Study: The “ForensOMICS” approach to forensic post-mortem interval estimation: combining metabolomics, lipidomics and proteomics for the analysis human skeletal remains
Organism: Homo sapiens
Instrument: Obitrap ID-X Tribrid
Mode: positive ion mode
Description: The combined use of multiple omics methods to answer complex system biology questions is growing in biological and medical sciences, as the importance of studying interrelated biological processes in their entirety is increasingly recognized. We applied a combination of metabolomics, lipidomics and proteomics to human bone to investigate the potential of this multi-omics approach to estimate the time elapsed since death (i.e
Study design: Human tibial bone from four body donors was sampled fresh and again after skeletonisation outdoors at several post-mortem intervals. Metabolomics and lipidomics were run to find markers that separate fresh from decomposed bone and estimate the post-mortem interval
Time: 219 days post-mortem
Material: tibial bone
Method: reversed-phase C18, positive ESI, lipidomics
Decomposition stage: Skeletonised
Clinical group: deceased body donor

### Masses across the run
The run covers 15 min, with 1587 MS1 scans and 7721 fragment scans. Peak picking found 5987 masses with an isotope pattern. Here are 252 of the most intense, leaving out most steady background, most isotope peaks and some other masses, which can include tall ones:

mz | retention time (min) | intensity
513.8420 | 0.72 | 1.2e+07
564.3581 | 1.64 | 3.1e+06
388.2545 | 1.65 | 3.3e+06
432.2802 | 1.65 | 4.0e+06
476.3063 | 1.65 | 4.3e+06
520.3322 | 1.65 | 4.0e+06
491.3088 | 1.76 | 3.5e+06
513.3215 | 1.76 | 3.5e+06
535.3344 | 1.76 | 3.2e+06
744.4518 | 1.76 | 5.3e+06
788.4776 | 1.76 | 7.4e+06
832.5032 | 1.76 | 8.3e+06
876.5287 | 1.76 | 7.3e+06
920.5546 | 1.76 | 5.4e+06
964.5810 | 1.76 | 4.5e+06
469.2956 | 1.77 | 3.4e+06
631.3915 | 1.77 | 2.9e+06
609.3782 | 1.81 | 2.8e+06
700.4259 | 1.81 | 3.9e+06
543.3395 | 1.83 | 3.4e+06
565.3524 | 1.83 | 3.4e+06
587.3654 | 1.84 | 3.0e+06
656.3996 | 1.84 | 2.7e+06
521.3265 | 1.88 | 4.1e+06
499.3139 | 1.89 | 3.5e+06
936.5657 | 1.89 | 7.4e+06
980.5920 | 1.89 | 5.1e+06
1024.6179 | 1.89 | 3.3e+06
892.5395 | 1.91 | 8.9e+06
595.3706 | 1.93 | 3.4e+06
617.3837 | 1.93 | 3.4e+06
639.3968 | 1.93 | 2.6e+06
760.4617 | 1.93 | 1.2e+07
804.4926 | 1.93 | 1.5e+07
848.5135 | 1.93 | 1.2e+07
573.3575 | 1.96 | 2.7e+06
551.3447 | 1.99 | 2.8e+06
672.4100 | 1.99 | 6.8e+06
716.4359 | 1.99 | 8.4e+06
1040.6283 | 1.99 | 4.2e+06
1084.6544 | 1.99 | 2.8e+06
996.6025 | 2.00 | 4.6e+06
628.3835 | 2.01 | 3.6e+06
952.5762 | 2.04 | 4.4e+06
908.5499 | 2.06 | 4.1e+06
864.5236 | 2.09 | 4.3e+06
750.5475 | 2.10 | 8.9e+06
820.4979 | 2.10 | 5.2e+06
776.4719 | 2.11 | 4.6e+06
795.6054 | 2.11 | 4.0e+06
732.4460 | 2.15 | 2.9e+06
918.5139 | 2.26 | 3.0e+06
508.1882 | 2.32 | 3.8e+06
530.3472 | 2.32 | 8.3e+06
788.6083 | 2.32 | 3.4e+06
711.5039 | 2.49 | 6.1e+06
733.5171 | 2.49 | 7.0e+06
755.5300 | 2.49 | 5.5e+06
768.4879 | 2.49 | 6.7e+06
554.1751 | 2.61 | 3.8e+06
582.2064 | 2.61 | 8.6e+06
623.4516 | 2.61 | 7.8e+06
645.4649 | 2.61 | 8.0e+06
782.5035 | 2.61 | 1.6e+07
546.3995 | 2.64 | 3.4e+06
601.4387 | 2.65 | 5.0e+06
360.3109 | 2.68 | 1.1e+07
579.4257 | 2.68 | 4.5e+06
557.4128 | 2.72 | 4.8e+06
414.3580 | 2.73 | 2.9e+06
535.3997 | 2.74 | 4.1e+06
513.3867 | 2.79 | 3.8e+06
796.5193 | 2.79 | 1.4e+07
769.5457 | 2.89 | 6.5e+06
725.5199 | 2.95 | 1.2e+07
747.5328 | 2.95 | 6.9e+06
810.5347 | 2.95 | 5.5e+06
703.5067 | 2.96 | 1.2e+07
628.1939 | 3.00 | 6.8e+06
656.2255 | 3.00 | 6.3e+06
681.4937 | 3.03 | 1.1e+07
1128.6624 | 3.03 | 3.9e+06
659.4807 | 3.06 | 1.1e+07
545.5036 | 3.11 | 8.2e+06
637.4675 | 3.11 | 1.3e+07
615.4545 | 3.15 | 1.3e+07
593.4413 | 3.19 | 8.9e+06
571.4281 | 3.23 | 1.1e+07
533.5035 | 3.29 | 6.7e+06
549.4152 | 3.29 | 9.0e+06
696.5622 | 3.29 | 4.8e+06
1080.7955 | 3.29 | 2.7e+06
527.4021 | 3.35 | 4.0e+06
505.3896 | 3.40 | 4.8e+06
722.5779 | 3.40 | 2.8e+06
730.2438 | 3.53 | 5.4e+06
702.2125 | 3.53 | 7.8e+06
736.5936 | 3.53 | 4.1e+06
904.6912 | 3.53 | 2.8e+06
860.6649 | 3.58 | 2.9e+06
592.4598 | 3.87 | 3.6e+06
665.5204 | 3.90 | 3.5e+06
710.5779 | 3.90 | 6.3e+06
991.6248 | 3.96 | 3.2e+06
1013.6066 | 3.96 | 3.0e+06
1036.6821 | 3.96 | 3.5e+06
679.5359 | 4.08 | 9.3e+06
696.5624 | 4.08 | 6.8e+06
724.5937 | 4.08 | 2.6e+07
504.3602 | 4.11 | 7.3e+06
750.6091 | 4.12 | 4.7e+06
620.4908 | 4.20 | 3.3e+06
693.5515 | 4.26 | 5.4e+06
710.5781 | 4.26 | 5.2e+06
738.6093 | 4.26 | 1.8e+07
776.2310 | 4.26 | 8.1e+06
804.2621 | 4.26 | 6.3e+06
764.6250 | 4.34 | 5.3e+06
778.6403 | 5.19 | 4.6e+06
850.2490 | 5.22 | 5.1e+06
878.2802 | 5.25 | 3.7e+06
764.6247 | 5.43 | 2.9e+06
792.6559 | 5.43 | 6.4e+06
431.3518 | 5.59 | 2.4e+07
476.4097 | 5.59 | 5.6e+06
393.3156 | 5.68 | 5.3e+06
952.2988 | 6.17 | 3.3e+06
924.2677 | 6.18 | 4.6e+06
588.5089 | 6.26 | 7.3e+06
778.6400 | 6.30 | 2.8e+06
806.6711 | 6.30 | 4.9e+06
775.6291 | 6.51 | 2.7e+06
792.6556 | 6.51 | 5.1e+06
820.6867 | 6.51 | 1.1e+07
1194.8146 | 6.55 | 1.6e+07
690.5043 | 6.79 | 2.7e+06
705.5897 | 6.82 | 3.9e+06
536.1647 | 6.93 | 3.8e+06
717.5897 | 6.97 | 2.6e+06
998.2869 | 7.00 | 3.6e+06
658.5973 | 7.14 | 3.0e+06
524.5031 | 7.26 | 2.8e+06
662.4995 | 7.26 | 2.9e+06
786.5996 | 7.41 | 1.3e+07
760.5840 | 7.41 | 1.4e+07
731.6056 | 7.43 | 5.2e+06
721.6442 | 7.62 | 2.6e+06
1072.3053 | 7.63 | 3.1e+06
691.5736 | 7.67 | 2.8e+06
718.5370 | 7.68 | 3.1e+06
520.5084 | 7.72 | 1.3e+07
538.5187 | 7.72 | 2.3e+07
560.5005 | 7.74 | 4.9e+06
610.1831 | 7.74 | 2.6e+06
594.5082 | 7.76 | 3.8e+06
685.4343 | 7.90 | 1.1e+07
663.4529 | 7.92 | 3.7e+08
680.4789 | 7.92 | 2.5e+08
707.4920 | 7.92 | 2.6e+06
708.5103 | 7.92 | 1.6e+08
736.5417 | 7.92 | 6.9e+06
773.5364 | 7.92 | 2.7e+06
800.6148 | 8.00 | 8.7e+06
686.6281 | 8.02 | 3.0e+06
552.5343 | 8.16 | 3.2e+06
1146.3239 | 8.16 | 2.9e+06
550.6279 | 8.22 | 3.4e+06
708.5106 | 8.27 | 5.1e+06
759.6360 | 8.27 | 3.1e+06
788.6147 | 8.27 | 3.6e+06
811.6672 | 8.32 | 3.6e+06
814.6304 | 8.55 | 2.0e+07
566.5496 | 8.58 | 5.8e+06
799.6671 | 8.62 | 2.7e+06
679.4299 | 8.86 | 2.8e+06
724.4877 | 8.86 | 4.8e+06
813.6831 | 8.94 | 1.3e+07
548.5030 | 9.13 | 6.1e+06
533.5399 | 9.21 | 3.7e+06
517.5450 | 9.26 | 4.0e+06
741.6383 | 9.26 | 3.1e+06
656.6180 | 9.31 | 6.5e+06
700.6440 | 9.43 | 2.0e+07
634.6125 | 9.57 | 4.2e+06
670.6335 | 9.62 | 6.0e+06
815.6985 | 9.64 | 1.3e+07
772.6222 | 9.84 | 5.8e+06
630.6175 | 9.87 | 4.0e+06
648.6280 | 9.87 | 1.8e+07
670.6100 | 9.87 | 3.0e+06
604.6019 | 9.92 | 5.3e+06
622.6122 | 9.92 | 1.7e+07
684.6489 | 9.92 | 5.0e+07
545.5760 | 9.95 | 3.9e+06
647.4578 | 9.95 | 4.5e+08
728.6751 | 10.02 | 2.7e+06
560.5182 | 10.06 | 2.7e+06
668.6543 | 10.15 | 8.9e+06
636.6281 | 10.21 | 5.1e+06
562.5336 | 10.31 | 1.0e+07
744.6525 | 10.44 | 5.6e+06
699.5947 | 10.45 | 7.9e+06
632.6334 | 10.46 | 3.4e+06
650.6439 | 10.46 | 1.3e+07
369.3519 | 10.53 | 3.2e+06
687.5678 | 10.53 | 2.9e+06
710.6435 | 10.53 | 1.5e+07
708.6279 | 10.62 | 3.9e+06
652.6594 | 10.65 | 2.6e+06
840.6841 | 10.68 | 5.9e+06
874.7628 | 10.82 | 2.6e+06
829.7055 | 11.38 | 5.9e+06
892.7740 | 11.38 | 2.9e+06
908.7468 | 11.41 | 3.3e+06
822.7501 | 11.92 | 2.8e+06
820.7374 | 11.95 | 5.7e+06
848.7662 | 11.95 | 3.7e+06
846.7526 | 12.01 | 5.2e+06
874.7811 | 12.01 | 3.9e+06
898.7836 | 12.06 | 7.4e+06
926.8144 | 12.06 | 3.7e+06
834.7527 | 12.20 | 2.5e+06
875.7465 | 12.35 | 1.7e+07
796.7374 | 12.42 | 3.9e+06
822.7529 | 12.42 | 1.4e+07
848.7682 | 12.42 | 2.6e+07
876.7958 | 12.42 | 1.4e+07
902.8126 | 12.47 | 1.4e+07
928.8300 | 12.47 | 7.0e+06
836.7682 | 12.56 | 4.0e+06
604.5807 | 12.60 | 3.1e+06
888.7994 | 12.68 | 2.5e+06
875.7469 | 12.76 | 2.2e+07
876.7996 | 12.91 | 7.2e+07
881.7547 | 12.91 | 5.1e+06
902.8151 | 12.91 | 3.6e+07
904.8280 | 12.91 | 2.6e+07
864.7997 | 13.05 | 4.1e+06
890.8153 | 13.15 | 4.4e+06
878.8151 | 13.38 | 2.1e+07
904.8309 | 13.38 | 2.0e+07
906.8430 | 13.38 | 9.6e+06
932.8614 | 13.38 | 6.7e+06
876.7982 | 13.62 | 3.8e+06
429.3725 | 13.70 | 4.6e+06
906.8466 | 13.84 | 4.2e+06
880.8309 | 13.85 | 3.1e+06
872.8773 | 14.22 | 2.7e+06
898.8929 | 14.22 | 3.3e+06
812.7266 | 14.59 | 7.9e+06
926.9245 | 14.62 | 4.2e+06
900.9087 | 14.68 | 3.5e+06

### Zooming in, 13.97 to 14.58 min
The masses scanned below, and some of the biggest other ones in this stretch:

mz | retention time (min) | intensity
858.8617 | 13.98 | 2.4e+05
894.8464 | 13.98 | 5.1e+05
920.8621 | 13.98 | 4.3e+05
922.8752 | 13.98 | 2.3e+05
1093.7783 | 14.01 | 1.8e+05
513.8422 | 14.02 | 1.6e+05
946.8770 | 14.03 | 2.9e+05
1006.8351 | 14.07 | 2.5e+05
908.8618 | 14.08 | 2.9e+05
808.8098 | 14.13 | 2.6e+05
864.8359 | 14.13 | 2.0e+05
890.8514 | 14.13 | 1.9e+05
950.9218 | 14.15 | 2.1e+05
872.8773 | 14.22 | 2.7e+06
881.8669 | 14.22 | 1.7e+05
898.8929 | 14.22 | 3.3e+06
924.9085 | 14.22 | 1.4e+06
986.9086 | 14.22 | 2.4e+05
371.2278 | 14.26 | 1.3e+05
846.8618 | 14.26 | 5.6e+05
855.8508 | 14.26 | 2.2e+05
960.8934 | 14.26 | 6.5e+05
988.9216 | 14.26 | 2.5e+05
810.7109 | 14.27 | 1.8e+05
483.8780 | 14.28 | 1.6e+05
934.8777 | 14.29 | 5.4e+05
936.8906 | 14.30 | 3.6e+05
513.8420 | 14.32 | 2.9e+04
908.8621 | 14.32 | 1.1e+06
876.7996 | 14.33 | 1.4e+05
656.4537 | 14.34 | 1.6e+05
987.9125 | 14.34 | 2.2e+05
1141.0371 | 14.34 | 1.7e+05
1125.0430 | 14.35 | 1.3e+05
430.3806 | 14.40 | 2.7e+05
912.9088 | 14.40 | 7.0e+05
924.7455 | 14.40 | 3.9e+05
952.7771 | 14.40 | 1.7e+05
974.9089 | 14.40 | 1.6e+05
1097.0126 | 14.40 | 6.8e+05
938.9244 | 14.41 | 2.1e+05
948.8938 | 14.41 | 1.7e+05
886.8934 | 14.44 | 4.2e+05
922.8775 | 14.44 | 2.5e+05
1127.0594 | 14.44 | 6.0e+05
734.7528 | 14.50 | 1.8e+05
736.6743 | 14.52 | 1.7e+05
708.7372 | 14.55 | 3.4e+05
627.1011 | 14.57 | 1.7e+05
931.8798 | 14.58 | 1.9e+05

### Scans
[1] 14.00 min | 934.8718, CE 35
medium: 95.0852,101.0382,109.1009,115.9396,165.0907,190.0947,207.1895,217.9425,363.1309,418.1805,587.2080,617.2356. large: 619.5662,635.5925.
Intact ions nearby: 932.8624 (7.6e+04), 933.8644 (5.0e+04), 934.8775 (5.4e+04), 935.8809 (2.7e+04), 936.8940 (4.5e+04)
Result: Best ion formula, uncertain: C59H114NO6+. What was isolated is the M+2 isotope of that ion.

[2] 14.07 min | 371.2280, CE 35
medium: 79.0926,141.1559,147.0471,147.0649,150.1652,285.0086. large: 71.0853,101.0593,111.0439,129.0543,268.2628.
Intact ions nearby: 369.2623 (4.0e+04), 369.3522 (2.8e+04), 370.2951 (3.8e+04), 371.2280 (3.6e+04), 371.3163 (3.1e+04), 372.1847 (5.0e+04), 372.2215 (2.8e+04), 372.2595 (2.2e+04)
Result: Best ion formula, uncertain: C17H31N4O5+. The call may need more than this one scan. Estimated probability 0.51.
Fragment ions:
71.0853: C5H11+
101.0593: C5H9O2+
111.0439: C6H7O2+
129.0543: C6H9O3+
147.0649: C6H11O4+

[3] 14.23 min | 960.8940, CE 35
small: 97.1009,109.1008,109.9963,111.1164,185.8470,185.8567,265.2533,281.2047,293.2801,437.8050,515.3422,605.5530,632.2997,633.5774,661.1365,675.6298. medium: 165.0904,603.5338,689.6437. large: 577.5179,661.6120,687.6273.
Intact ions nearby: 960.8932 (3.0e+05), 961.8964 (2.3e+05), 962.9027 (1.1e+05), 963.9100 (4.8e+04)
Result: Lipid: TG 58:2 (C61H114O6, [M+NH4]+).
Fragment ions:
97.1009: C7H13+
109.1008: C8H13+
111.1164: C8H15+
165.0904: C10H13O2+
577.5179: C37H69O4+
603.5338: C39H71O4+
633.5774: C41H77O4+
661.6120: C43H81O4+
687.6273: C45H83O4+
689.6437: C45H85O4+

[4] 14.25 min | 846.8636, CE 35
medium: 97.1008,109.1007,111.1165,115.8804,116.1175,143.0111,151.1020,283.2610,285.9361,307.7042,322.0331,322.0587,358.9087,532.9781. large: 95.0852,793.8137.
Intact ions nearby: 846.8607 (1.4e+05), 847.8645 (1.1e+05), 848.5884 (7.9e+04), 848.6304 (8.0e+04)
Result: The ion is C56H112NO3+. This scan alone may not settle the call.

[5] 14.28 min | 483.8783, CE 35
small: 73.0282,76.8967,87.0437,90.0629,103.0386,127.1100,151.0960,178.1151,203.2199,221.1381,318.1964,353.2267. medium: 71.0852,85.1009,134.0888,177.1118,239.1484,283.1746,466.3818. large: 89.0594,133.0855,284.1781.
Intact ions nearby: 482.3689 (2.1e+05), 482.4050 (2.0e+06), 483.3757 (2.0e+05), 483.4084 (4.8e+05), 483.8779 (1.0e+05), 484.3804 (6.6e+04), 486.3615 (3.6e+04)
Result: Low-mass fragments fit 151.0960 C6H15O4+, 103.0386 C4H7O3+, 89.0594 C4H9O2+, 87.0437 C4H7O2+, 85.1009 C6H13+, 73.0282 C3H5O2+, 71.0852 C5H11+. Commonly read as 89.0594 (polyethylene glycol unit), though other structures fit. No confident formula. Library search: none. The spectrum may be mixed.

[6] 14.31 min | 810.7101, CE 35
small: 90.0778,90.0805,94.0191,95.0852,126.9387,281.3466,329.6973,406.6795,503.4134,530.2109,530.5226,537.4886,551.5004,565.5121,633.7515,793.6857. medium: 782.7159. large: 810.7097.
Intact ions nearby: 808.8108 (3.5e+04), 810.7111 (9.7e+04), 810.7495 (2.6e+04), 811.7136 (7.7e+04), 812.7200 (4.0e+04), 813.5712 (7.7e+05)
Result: Mass differences fit CO to 782.7159. Low-mass fragments fit 95.0852 C7H11+. No confident formula. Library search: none.

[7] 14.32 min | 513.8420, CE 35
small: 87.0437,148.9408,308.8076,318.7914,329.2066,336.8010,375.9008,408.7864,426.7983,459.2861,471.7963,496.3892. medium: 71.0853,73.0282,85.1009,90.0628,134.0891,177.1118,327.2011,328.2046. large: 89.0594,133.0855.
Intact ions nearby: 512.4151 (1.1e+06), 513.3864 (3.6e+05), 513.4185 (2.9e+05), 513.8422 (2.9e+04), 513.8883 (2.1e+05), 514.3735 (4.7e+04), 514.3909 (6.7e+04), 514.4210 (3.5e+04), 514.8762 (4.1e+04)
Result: Low-mass fragments fit 89.0594 C4H9O2+, 87.0437 C4H7O2+, 85.1009 C6H13+, 73.0282 C3H5O2+, 71.0853 C5H11+. Commonly read as 89.0594 (polyethylene glycol unit), though other structures fit. No confident formula. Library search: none. The spectrum may be mixed.

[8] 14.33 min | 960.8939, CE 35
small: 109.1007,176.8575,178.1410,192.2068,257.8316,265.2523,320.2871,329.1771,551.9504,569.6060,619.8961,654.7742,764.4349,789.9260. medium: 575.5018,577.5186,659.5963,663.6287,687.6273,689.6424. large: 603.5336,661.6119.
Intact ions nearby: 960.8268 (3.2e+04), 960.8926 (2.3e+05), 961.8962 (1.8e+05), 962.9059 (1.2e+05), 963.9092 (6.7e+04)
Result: triacylglycerol; TG 58:2; C61H114O6; [M+NH4]+.
Fragment ions:
109.1007: C8H13+
265.2523: C18H33O+
575.5018: C37H67O4+
577.5186: C37H69O4+
603.5336: C39H71O4+
659.5963: C43H79O4+
661.6119: C43H81O4+
663.6287: C43H83O4+
687.6273: C45H83O4+
689.6424: C45H85O4+

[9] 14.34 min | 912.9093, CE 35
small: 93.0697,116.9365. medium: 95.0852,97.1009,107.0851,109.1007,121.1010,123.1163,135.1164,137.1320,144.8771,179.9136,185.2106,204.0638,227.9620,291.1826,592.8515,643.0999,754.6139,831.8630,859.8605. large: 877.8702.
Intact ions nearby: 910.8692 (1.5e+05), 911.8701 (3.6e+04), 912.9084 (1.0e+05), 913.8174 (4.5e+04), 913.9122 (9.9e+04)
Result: Best ion formula, uncertain: C61H118NO3+. Estimated probability 0.63.
Fragment ions:
93.0697: C7H9+
95.0852: C7H11+
97.1009: C7H13+
107.0851: C8H11+
109.1007: C8H13+
121.1010: C9H13+
123.1163: C9H15+
135.1164: C10H15+
137.1320: C10H17+
831.8630: C60H111+
859.8605: C61H111O+
877.8702: C61H113O2+

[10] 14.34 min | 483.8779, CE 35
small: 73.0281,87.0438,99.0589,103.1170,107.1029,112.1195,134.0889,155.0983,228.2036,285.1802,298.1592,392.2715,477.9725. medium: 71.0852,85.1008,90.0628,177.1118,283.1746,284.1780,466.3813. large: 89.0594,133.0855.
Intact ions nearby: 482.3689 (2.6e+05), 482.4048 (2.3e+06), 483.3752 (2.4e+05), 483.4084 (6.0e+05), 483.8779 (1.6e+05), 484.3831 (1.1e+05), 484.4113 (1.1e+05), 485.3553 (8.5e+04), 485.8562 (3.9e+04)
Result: Low-mass fragments fit 89.0594 C4H9O2+, 87.0438 C4H7O2+, 85.1008 C6H13+, 73.0281 C3H5O2+, 71.0852 C5H11+. Commonly read as 89.0594 (polyethylene glycol unit), though other structures fit. No confident formula. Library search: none. The spectrum may be mixed.

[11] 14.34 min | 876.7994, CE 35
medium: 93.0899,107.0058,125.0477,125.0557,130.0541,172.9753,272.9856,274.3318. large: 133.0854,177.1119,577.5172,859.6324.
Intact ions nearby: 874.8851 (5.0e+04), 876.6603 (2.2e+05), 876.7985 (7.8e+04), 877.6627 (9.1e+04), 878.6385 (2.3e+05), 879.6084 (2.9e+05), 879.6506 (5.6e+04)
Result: Best ion formula, uncertain: C55H106NO6+. Estimated probability 0.86. Class: Glycerolipids. The spectrum may be mixed.
Fragment ions:
577.5172: C37H69O4+

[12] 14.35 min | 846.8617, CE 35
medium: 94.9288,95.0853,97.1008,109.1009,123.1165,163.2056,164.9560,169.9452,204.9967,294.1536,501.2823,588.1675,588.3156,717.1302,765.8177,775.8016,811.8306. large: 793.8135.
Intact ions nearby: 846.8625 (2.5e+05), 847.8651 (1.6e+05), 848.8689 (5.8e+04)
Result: Low-mass fragments fit 123.1165 C9H15+, 109.1009 C8H13+, 97.1008 C7H13+, 95.0853 C7H11+. No confident formula. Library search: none.

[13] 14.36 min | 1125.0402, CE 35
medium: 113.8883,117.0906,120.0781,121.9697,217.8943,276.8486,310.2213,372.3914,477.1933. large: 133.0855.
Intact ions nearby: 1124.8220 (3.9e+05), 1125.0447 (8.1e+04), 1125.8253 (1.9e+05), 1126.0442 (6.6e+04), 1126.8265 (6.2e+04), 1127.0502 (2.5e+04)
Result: Low-mass fragments fit 117.0906 C6H13O2+. No confident formula. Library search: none. The spectrum may be mixed.

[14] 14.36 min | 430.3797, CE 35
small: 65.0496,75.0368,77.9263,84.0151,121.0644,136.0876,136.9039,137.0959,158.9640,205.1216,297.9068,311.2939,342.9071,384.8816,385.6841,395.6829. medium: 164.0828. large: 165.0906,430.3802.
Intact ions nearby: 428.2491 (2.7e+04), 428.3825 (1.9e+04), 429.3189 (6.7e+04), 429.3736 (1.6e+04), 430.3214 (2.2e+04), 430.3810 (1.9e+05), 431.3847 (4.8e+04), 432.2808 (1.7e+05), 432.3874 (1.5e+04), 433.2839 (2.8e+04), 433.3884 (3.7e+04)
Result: Low-mass fragments fit 137.0959 C9H13O+, 121.0644 C8H9O+. Tentative formulas, best first: C25H53NO2P+, score 0.17. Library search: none.

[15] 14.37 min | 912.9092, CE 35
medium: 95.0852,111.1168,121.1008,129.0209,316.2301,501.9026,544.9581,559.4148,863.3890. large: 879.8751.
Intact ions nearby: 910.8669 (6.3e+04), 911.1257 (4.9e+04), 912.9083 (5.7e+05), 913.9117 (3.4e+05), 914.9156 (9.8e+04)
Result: Low-mass fragments fit 121.1008 C9H13+, 111.1168 C8H15+, 95.0852 C7H11+. No confident formula. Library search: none.

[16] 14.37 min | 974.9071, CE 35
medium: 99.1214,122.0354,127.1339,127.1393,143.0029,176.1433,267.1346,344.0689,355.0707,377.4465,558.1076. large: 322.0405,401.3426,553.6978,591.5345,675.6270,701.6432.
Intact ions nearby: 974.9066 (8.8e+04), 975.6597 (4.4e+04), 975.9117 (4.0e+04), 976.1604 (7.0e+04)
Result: Best ion formula, uncertain: C62H120NO6+.

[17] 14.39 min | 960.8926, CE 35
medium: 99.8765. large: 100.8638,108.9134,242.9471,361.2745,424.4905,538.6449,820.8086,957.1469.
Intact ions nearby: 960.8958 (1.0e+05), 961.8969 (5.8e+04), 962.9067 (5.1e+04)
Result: Best ion formula, uncertain: C61H118NO6+.

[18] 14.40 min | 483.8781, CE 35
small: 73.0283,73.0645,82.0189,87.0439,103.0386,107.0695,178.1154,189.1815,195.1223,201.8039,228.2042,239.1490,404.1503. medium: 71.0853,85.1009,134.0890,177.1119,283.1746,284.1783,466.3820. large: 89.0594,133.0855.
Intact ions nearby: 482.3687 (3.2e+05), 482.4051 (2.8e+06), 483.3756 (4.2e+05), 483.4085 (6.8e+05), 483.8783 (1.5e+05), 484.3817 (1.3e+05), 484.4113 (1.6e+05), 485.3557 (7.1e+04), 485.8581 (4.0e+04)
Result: Low-mass fragments fit 89.0594 C4H9O2+, 87.0439 C4H7O2+, 85.1009 C6H13+, 73.0283 C3H5O2+, 71.0853 C5H11+. Commonly read as 89.0594 (polyethylene glycol unit), though other structures fit. No confident formula. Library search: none. The spectrum may be mixed.

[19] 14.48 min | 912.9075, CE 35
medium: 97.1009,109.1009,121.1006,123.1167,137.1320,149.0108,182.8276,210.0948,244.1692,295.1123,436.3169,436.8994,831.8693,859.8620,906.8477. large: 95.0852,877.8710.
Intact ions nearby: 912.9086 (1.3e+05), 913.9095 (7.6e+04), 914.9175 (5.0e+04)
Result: Best ion formula, uncertain: C61H118NO3+. Estimated probability 0.63.
Fragment ions:
95.0852: C7H11+
97.1009: C7H13+
109.1009: C8H13+
121.1006: C9H13+
123.1167: C9H15+
137.1320: C10H17+
244.1692: C16H22NO+
859.8620: C61H111O+
877.8710: C61H113O2+

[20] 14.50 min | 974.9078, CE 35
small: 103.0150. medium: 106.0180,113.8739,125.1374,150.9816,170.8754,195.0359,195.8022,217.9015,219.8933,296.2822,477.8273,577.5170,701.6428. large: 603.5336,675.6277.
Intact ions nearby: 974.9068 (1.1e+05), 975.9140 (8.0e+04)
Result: Level 3: TG 59:2 | C62H116O6 | [M+NH4]+.
Fragment ions:
577.5170: C37H69O4+
603.5336: C39H71O4+
675.6277: C44H83O4+
701.6428: C46H85O4+

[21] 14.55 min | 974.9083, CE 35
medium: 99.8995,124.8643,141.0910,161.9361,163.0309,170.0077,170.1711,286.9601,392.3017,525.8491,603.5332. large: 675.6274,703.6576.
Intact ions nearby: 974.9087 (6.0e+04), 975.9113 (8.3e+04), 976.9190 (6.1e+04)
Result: triacylglycerol; TG 59:2; C62H116O6; [M+NH4]+. Only the total of carbons and double bonds is known.
Fragment ions:
141.0910: C8H13O2+
170.0077: C6H4NO5+
603.5332: C39H71O4+
675.6274: C44H83O4+
703.6576: C46H87O4+

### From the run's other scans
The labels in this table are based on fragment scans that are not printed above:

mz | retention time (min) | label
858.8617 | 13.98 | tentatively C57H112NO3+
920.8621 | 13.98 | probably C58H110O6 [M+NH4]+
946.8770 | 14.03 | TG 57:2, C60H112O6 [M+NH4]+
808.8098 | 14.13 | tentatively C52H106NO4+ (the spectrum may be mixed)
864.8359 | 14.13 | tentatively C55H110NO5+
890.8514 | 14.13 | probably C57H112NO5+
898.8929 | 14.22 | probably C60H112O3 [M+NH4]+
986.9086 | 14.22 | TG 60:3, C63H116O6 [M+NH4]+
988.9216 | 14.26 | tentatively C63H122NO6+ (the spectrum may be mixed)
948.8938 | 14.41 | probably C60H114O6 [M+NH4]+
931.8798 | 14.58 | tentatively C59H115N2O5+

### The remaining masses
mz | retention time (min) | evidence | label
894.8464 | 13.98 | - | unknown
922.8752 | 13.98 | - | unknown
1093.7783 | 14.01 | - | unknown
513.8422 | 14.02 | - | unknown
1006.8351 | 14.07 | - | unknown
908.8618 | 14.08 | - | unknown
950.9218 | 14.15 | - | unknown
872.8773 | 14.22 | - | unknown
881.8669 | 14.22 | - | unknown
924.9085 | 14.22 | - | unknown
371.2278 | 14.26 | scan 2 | tentatively C17H31N4O5+
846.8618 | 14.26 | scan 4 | probably C56H112NO3+
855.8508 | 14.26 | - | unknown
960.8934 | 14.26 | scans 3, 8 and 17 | TG 58:2, C61H114O6 [M+NH4]+
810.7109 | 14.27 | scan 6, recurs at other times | unknown (perhaps background, or a peak's tail)
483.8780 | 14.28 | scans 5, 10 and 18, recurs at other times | unknown (perhaps background, or a peak's tail)
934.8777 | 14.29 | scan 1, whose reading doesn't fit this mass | unknown
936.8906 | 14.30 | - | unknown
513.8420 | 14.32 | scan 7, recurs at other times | unknown (perhaps background, or a peak's tail)
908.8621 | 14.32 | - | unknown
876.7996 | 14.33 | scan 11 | tentatively C55H106NO6+ (the spectrum may be mixed)
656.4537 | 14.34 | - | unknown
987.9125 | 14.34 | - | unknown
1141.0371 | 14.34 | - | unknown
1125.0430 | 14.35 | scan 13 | unknown
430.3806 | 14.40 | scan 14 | unknown
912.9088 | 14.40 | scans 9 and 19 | tentatively C61H118NO3+
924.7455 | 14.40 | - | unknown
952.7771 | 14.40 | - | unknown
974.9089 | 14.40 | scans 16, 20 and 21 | TG 59:2, C62H116O6 [M+NH4]+
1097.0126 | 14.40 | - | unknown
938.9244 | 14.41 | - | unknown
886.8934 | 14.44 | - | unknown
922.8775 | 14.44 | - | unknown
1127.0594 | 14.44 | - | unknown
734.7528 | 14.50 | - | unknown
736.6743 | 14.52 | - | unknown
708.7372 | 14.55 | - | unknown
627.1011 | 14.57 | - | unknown